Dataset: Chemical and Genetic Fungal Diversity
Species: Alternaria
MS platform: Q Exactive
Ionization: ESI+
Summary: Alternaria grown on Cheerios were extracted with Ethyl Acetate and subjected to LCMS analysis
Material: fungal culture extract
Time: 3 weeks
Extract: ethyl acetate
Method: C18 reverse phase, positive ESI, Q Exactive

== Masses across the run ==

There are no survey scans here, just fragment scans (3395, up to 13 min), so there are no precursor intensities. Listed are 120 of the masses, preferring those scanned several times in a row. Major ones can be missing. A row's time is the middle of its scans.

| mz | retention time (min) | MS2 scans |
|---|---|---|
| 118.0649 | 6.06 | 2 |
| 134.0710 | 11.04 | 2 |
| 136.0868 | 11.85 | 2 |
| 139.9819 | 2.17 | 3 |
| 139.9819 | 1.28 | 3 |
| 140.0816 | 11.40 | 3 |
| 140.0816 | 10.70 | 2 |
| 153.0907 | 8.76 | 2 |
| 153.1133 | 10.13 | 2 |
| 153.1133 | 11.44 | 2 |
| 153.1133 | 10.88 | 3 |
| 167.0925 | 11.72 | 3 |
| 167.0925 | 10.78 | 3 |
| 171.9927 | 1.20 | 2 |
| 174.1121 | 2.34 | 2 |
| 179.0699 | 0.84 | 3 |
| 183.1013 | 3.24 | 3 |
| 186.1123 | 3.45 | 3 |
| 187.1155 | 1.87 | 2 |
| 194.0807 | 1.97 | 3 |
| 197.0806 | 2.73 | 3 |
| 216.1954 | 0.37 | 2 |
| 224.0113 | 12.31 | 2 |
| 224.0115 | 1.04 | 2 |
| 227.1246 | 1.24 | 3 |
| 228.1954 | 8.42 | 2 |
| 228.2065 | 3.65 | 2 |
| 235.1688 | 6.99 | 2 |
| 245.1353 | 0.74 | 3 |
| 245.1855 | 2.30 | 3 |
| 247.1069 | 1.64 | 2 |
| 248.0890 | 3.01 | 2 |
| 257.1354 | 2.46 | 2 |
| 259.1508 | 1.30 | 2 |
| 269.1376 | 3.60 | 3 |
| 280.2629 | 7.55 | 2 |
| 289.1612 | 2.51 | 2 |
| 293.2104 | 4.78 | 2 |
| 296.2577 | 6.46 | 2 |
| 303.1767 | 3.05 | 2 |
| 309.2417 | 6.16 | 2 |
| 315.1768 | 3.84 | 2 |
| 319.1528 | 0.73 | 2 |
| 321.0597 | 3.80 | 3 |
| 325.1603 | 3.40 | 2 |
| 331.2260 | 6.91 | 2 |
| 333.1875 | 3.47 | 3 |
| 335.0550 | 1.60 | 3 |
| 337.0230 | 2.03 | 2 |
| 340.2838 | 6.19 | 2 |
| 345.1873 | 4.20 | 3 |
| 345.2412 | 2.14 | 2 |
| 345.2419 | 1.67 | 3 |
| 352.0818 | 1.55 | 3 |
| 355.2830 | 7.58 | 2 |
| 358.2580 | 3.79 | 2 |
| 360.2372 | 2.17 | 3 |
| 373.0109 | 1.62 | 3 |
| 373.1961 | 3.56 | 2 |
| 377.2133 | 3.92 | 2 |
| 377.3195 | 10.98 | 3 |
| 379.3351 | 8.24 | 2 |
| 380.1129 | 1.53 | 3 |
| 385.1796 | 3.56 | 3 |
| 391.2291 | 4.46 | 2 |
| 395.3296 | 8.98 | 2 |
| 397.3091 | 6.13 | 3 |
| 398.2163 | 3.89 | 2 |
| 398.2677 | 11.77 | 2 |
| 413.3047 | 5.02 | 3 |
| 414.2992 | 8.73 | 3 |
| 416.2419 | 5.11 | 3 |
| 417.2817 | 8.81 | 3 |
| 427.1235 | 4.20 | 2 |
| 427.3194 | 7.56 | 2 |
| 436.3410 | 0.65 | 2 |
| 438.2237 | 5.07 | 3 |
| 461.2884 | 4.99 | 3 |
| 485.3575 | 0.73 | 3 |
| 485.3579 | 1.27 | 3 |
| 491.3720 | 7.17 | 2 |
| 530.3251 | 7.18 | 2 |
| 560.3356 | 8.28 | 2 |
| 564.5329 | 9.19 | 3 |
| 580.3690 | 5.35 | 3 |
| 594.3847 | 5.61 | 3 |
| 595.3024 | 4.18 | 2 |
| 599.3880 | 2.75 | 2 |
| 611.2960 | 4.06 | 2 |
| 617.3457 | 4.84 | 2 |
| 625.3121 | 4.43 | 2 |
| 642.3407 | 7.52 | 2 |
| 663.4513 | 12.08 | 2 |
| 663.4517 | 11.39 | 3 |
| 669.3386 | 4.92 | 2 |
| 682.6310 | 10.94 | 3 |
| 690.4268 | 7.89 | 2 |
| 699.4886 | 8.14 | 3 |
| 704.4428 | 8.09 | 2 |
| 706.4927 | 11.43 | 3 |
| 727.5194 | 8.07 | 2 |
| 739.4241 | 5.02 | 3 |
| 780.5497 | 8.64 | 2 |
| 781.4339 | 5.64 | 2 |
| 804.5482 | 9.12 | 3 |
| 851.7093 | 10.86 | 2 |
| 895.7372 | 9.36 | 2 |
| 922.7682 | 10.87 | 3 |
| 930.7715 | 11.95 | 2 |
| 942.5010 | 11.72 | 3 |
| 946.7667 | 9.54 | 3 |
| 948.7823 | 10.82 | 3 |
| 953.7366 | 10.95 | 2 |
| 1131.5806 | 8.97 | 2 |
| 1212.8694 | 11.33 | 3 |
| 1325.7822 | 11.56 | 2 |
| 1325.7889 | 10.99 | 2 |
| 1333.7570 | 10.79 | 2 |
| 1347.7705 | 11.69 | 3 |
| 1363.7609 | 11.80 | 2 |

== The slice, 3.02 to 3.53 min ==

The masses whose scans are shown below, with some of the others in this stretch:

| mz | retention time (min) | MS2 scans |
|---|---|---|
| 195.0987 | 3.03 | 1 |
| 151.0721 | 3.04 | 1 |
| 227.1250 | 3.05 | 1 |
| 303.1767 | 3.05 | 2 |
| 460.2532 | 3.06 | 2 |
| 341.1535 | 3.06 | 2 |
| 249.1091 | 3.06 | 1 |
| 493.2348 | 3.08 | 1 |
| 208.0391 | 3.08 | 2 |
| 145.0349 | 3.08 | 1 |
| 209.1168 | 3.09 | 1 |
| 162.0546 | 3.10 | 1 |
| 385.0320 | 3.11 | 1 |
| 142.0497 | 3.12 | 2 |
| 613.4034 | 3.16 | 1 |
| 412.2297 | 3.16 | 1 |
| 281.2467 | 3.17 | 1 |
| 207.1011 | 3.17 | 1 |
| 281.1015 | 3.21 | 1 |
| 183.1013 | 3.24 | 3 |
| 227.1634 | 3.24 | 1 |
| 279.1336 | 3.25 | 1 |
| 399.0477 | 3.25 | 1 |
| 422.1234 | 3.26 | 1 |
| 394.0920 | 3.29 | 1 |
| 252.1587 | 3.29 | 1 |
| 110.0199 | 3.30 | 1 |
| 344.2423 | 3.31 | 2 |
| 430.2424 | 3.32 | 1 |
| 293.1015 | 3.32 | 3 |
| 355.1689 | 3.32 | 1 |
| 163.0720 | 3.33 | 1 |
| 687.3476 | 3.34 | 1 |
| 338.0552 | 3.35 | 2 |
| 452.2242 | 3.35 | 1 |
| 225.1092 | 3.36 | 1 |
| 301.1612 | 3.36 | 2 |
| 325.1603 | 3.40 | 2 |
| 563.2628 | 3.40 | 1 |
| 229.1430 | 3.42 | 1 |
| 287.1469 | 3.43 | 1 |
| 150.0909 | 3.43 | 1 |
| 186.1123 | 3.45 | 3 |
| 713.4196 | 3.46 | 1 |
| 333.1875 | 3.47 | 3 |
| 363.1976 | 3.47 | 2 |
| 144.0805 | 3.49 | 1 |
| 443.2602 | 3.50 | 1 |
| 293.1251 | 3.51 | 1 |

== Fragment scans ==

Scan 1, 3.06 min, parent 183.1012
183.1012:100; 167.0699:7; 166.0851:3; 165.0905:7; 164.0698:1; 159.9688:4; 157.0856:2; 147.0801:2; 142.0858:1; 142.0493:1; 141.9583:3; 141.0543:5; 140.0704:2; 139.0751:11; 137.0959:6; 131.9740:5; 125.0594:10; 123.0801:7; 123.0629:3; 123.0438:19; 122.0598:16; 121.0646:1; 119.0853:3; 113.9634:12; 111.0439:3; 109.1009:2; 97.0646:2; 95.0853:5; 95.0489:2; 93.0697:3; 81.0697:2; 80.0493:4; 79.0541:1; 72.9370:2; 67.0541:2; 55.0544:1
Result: C10H15O3+; most likely C10H14O3 as [M+H]+. No structure assigned. Estimated probability 0.76.
Peak assignments:
- m/z 183.1012 C10H15O3+ precursor
- m/z 167.0699 C9H11O3+ loss of CH4
- m/z 165.0905 C10H13O2+ loss of H2O
- m/z 157.0856 C8H13O3+ loss of C2H2
- m/z 147.0801 C10H11O+ loss of 2 H2O
- m/z 141.0543 C7H9O3+ loss of C3H6
- m/z 139.0751 C8H11O2+ loss of C2H4O
- m/z 137.0959 C9H13O+ loss of CH2O2
- m/z 125.0594 C7H9O2+ loss of C3H6O
- m/z 123.0801 C8H11O+ loss of C2H4O2
- m/z 123.0438 C7H7O2+ loss of C3H8O
- m/z 121.0646 C8H9O+ loss of C2H6O2
- m/z 119.0853 C9H11+ loss of CH2O2 + H2O
- m/z 111.0439 C6H7O2+ loss of C4H8O
- m/z 109.1009 C8H13+ loss of C2H2O3
- m/z 97.0646 C6H9O+ loss of C4H6O2
- m/z 95.0853 C7H11+ loss of C3H4O3
- m/z 95.0489 C6H7O+ loss of C4H8O2
- m/z 93.0697 C7H9+ loss of C3H6O3
- m/z 81.0697 C6H9+ loss of C4H6O3
- m/z 79.0541 C6H7+ loss of C4H8O3
- m/z 67.0541 C5H7+ loss of C5H8O3
- m/z 55.0544 C4H7+ loss of C6H8O3

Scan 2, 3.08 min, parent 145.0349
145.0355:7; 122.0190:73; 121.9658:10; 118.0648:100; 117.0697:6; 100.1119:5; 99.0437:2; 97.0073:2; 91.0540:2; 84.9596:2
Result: Formula: undetermined. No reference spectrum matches.

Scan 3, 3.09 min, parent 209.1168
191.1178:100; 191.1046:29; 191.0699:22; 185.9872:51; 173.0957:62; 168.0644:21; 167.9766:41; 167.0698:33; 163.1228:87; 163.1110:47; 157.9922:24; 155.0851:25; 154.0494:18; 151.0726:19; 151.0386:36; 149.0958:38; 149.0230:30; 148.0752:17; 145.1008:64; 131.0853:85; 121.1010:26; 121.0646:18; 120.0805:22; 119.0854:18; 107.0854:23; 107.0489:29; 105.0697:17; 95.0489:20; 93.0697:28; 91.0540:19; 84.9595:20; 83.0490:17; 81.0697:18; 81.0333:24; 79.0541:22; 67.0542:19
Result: Neutral losses: 2 H2O to 173.0957, CH2O2 to 163.1110, C2H4O2 to 149.0958, CH2O2 + H2O to 145.1008. Small ions: 163.1228 C10H15N2+, 163.1110 C11H15O+, 149.0958 C10H13O+, 145.1008 C11H13+, 131.0853 C10H11+, 121.1010 C9H13+, 121.0646 C8H9O+, 119.0854 C9H11+, 107.0854 C8H11+, 107.0489 C7H7O+, 105.0697 C8H9+, 95.0489 C6H7O+, 93.0697 C7H9+, 91.0540 C7H7+, 83.0490 C5H7O+, 81.0697 C6H9+, 81.0333 C5H5O+, 79.0541 C6H7+, 67.0542 C5H7+. Often a marker: 91.0540 (benzyl or tropylium); isomers are possible. Formula: undetermined. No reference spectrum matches.

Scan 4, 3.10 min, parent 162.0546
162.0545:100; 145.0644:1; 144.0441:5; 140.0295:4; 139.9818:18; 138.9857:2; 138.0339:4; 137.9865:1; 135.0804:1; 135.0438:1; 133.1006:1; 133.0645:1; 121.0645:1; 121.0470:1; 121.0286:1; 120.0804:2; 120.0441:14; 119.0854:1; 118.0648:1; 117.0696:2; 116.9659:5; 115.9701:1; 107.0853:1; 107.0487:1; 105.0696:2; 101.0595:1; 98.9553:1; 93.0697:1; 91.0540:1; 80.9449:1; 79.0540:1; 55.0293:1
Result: C9H8NO2+; most likely C9H7NO2 as [M+H]+. No structure assigned.

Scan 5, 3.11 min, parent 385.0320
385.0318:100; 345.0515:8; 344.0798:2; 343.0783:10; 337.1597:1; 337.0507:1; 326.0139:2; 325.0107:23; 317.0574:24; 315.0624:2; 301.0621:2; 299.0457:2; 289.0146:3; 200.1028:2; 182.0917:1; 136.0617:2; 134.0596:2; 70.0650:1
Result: Tentative composition C14H16Cl2N2NaO5+. This ion alone may not settle the call.

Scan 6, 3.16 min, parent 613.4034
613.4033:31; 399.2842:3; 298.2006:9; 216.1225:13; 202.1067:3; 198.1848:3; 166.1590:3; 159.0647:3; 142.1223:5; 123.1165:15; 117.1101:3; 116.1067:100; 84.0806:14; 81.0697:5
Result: C32H57N2O9+; most likely C32H56N2O9 as [M+H]+. No structure assigned. Estimated probability 0.78.
Peak assignments:
- m/z 613.4033 C32H57N2O9+ precursor
- m/z 298.2006 C16H28NO4+
- m/z 216.1225 C10H18NO4+
- m/z 142.1223 C8H16NO+
- m/z 123.1165 C9H15+
- m/z 116.1067 C6H14NO+
- m/z 84.0806 C5H10N+
- m/z 81.0697 C6H9+

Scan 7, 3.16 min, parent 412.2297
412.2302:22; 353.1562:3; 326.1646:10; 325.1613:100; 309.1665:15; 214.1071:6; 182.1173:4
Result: Tentative composition C19H35NNaO7+. This ion alone may not settle the call. Estimated probability 0.65.
Peak assignments:
- m/z 412.2302 C19H35NNaO7+ precursor
- m/z 325.1613 C15H26NaO6+ loss of C4H9NO
- m/z 309.1665 C15H26NaO5+ loss of C4H9NO2
- m/z 214.1071 C10H16NO4+ loss of C9H19NaO3

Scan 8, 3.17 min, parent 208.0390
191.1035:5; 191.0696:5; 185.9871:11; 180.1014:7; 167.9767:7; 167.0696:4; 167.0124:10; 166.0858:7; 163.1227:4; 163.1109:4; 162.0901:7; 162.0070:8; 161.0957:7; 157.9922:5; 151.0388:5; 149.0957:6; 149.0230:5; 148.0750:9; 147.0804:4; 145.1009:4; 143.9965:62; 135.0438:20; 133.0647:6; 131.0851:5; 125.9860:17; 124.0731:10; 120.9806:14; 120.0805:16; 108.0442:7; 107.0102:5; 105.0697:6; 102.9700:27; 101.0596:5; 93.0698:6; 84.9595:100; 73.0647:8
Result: Small ions: 73.0647 C4H9O+. Formula: undetermined. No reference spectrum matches.

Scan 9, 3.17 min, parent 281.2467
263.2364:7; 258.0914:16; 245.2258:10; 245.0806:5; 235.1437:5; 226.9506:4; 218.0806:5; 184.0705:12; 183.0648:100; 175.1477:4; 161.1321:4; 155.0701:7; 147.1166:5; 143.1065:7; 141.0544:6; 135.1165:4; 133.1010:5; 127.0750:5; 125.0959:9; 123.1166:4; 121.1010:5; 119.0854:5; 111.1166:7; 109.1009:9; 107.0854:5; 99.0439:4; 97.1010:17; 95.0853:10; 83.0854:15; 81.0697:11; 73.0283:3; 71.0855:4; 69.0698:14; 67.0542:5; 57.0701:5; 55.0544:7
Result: Ion formula C18H33O2+; adduct and structure open. Some main peaks are unassigned, so the spectrum may be mixed.

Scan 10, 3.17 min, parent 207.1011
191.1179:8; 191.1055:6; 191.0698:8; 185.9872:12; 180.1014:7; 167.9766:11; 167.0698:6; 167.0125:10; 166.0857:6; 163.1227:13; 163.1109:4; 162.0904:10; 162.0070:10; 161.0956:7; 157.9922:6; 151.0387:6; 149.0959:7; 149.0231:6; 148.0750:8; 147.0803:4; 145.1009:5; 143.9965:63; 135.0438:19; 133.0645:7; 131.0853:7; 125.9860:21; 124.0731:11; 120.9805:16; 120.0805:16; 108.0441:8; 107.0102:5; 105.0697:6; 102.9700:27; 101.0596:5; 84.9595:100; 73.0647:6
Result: Reads as calcium adduct ion (CaC6H19N2O3+). Estimated probability 0.69.

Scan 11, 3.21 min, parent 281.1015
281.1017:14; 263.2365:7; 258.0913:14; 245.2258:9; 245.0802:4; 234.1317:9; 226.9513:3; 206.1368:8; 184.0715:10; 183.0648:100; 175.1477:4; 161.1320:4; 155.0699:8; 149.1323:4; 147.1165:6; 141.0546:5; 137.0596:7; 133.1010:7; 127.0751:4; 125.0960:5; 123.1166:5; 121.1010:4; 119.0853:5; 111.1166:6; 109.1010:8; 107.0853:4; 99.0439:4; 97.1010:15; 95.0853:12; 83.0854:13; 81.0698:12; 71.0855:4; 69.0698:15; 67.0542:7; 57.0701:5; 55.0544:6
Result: C14H17O6+; most likely C14H16O6 as [M+H]+. No structure assigned. Estimated probability 0.76.
Peak assignments:
- m/z 281.1017 C14H17O6+ precursor
- m/z 245.0802 C14H13O4+ loss of 2 H2O
- m/z 183.0648 C9H11O4+ loss of C5H6O2
- m/z 155.0699 C8H11O3+ loss of C6H6O3
- m/z 147.1165 C11H15+ loss of C3H2O6
- m/z 141.0546 C7H9O3+ loss of C7H8O3
- m/z 137.0596 C8H9O2+ loss of C6H8O4
- m/z 133.1010 C10H13+ loss of C4H4O6
- m/z 127.0751 C7H11O2+ loss of C7H6O4
- m/z 125.0960 C8H13O+ loss of C6H4O5
- m/z 121.1010 C9H13+ loss of C5H4O6
- m/z 119.0853 C9H11+ loss of C5H6O6
- m/z 109.1010 C8H13+ loss of C6H4O6
- m/z 99.0439 C5H7O2+ loss of C9H10O4
- m/z 97.1010 C7H13+ loss of C7H4O6
- m/z 95.0853 C7H11+ loss of C7H6O6
- m/z 83.0854 C6H11+ loss of C8H6O6
- m/z 81.0698 C6H9+
- m/z 69.0698 C5H9+
- m/z 67.0542 C5H7+
- m/z 57.0701 C4H9+
- m/z 55.0544 C4H7+

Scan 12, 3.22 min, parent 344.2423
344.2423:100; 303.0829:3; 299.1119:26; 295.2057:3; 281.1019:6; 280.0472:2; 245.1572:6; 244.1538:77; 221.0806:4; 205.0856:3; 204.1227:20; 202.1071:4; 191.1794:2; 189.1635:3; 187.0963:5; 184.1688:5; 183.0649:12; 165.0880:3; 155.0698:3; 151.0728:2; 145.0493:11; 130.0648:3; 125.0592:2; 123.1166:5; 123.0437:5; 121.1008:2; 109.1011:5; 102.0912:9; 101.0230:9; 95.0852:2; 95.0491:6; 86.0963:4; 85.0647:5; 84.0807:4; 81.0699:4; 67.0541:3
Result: C18H34NO5+; most likely C18H33NO5 as [M+H]+. No structure assigned. Estimated probability 0.91. Likely class: Fatty Acyls. A better scan would help confirm this.
Chance of each structure for C18H33NO5 [M+H]+:
- CCCOC(=O)CCC(=O)OC1CC(C)(C)N(CCO)C(C)(C)C1 (in silico): 0.06
- CC(C)OC(=O)CCC(=O)OC1CC(C)(C)N(CCO)C(C)(C)C1 (in silico): 0.04
- not listed: 0.90
Peak assignments:
- m/z 344.2423 C18H34NO5+ precursor
- m/z 244.1538 C12H22NO4+ loss of C6H12O
- m/z 204.1227 C9H18NO4+ loss of C9H16O
- m/z 202.1071 C9H16NO4+ loss of C9H18O
- m/z 187.0963 C9H15O4+ loss of C9H19NO
- m/z 184.1688 C11H22NO+ loss of C7H12O4
- m/z 183.0649 C9H11O4+
- m/z 155.0698 C8H11O3+ loss of C10H23NO2
- m/z 145.0493 C6H9O4+ loss of C12H25NO
- m/z 123.1166 C9H15+
- m/z 123.0437 C7H7O2+
- m/z 109.1011 C8H13+
- m/z 102.0912 C5H12NO+
- m/z 101.0230 C4H5O3+
- m/z 95.0491 C6H7O+
- m/z 86.0963 C5H12N+
- m/z 85.0647 C5H9O+
- m/z 84.0807 C5H10N+
- m/z 81.0699 C6H9+

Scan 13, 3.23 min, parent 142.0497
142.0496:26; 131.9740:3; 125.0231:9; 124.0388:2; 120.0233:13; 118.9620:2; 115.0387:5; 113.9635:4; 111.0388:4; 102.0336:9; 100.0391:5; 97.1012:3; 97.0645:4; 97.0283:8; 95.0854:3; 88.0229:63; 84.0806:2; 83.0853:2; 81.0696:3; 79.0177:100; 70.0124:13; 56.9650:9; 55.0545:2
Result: Tentative composition C6H8NO3+. Estimated probability 0.56.
Peak assignments:
- m/z 142.0496 C6H8NO3+ precursor
- m/z 125.0231 C6H5O3+ loss of NH3
- m/z 115.0387 C5H7O3+ loss of HCN
- m/z 100.0391 C4H6NO2+ loss of C2H2O
- m/z 97.0283 C5H5O2+ loss of CH3NO
- m/z 79.0177 C5H3O+ loss of CH5NO2

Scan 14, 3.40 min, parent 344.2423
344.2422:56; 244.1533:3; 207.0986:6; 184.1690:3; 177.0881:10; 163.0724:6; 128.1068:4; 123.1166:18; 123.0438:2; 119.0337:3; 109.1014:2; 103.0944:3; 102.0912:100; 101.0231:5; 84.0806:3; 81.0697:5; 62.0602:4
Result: Tentative composition C18H34NO5+. Estimated probability 0.51.
Peak assignments:
- m/z 344.2422 C18H34NO5+ precursor
- m/z 123.1166 C9H15+
- m/z 102.0912 C5H12NO+
- m/z 101.0231 C4H5O3+
- m/z 81.0697 C6H9+
- m/z 62.0602 C2H8NO+

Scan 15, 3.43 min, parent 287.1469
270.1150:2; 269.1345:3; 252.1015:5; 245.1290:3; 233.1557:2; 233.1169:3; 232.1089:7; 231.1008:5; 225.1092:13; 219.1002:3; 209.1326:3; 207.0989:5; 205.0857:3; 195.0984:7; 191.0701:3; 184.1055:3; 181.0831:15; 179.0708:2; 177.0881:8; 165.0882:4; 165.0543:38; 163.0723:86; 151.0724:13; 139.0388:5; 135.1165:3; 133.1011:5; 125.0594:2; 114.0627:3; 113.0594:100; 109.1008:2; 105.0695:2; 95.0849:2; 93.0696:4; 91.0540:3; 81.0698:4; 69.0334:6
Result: Small ions: 113.0594 C6H9O2+, 69.0334 C4H5O+. Formula: undetermined. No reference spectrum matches.

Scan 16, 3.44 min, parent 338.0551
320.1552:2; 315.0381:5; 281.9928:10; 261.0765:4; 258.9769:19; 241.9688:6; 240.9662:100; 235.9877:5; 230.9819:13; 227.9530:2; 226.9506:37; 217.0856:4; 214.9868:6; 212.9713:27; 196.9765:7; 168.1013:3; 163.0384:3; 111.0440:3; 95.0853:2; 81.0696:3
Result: Reads as inorganic or metal-containing ion. Estimated probability 0.80.

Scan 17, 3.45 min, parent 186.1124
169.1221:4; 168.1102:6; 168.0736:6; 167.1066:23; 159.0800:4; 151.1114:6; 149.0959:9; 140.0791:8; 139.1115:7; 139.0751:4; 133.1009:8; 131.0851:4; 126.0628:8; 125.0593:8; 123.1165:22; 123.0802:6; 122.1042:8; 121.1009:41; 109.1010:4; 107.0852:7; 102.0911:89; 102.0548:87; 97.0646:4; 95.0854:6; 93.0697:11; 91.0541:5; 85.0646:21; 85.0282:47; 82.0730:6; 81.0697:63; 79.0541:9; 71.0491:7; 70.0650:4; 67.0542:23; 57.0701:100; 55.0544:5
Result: C9H16NO3+; most likely C9H15NO3 as [M+H]+. No structure assigned. Estimated probability 0.82.
Chance of each structure for C9H15NO3 [M+H]+:
- CC(=O)CC(=O)NC(=O)CC(C)C (in silico): 0.07
- 2-methyl-N-(3-oxobutanoyl)butanamide, CCC(C)C(=O)NC(=O)CC(C)=O: 0.06
- N-(3-oxobutanoyl)pentanamide, CCCCC(=O)NC(=O)CC(C)=O: 0.04
- not listed: 0.83
Peak assignments:
- m/z 125.0593 C7H9O2+ loss of C2H7NO
- m/z 123.0802 C8H11O+ loss of CH5NO2
- m/z 109.1010 C8H13+ loss of CH3NO3
- m/z 107.0852 C8H11+ loss of CH5NO3
- m/z 102.0911 C5H12NO+ loss of C4H4O2
- m/z 102.0548 C4H8NO2+ loss of C5H8O
- m/z 97.0646 C6H9O+ loss of C3H7NO2
- m/z 95.0854 C7H11+ loss of C2H5NO3
- m/z 93.0697 C7H9+ loss of C2H7NO3
- m/z 91.0541 C7H7+
- m/z 85.0646 C5H9O+ loss of C4H7NO2
- m/z 85.0282 C4H5O2+ loss of C5H11NO
- m/z 81.0697 C6H9+ loss of C3H7NO3
- m/z 79.0541 C6H7+ loss of C3H9NO3
- m/z 71.0491 C4H7O+ loss of C5H9NO2
- m/z 70.0650 C4H8N+ loss of C5H8O3
- m/z 67.0542 C5H7+ loss of C4H9NO3
- m/z 57.0701 C4H9+ loss of C5H7NO3
- m/z 55.0544 C4H7+ loss of C5H9NO3

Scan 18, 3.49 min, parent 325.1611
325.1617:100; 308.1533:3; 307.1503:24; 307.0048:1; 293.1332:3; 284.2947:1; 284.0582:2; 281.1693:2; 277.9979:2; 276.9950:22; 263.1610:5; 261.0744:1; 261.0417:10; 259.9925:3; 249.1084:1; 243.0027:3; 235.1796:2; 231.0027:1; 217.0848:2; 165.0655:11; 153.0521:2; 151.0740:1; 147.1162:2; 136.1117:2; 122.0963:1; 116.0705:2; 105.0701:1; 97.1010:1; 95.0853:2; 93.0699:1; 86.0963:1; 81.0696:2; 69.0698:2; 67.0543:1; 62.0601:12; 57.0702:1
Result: Ion formula C15H26NaO6+; adduct and structure open. A better scan would help confirm this.

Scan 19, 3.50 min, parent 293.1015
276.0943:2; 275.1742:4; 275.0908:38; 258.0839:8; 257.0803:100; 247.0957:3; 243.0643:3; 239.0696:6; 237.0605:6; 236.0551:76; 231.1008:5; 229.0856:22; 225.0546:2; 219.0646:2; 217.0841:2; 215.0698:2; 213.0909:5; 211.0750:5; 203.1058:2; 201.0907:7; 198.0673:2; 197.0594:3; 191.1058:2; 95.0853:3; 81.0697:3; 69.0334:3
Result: Likely Altenuene, COc1cc(O)c2c(c1)C1=CC(O)C(O)CC1(C)OC2=O (C15H16O6, [M+H]+). Estimated probability 0.89.
Chance of each structure for C15H16O6 [M+H]+:
- Altenuene, COc1cc(O)c2c(c1)C1=CC(O)C(O)CC1(C)OC2=O: 0.89
- not listed: 0.11
Peak assignments:
- m/z 275.0908 C15H15O5+ loss of H2O
- m/z 257.0803 C15H13O4+ loss of 2 H2O
- m/z 239.0696 C15H11O3+ loss of 3 H2O
- m/z 231.1008 C14H15O3+ loss of CH2O3
- m/z 229.0856 C14H13O3+ loss of CH2O2 + H2O
- m/z 213.0909 C14H13O2+ loss of CH4O4
- m/z 211.0750 C14H11O2+
- m/z 201.0907 C13H13O2+ loss of C2H4O4

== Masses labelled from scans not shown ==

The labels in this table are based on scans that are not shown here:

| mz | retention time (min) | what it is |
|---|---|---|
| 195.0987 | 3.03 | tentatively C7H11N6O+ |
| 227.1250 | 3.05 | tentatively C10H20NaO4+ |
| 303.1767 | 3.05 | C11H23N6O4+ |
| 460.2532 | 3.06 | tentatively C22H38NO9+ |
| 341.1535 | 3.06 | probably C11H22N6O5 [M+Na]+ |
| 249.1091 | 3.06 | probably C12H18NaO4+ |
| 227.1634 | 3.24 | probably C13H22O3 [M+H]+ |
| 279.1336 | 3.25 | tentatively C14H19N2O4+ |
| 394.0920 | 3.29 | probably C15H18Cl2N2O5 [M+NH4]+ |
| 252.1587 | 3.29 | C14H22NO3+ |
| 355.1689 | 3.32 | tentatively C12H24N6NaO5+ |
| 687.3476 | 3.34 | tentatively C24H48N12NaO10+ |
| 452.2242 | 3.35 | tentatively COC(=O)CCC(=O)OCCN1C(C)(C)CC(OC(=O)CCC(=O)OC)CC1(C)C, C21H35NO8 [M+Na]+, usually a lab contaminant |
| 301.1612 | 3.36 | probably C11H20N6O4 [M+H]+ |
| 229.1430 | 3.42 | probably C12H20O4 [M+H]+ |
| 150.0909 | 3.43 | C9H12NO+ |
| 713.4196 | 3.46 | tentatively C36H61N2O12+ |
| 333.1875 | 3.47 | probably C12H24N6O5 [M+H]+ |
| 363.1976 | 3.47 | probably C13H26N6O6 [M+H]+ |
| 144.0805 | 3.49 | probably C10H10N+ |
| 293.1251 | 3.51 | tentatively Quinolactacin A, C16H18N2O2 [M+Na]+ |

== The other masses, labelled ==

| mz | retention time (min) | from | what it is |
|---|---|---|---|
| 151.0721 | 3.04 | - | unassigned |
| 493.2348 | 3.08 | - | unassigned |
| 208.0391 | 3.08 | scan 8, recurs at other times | unassigned (perhaps background, or a peak's tail) |
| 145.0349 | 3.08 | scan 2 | unassigned |
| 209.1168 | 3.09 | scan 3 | unassigned |
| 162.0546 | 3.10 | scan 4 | probably C9H7NO2 [M+H]+ |
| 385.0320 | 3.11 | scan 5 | tentatively C14H16Cl2N2NaO5+ |
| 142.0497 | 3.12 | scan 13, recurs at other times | tentatively C6H8NO3+ (perhaps background, or a peak's tail) |
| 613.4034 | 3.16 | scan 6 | probably C32H56N2O9 [M+H]+ |
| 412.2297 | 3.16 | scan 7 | tentatively C19H35NNaO7+ |
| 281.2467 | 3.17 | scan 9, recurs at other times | probably C18H33O2+ (the spectrum may be mixed) (perhaps background, or a peak's tail) |
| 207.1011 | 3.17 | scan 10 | probably a calcium adduct ion |
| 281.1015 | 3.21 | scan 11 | probably C14H16O6 [M+H]+ |
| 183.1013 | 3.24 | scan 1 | probably C10H14O3 [M+H]+ |
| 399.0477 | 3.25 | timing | probably [M+Na]+ of the molecule that gives 394.0920 (C15H18Cl2N2O5) |
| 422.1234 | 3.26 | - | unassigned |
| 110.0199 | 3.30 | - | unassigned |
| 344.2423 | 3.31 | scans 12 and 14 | probably C18H33NO5 [M+H]+ |
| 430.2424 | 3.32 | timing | probably [M+H]+ of the molecule that gives 452.2242 (C21H35NO8), usually a lab contaminant |
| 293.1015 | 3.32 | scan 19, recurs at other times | likely Altenuene, C15H16O6 [M+H]+ (perhaps background, or a peak's tail) |
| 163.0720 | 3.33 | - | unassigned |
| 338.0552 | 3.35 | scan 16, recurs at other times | probably an inorganic or metal-containing ion (perhaps background, or a peak's tail) |
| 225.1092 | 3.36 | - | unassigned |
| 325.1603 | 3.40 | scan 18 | probably C15H26NaO6+ |
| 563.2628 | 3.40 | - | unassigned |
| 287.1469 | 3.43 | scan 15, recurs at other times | unassigned (perhaps background, or a peak's tail) |
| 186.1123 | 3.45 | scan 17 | probably C9H15NO3 [M+H]+ |
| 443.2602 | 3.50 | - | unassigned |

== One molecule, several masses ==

- At 3.29 min, 2 masses probably come from one molecule, C15H18Cl2N2O5: 394.0920 [M+NH4]+ and 399.0477 [M+Na]+.
- At 3.35 min, 2 masses probably come from one molecule, tentatively COC(=O)CCC(=O)OCCN1C(C)(C)CC(OC(=O)CCC(=O)OC)CC1(C)C (C21H35NO8), usually a lab contaminant: 452.2242 [M+Na]+ and 430.2424 [M+H]+.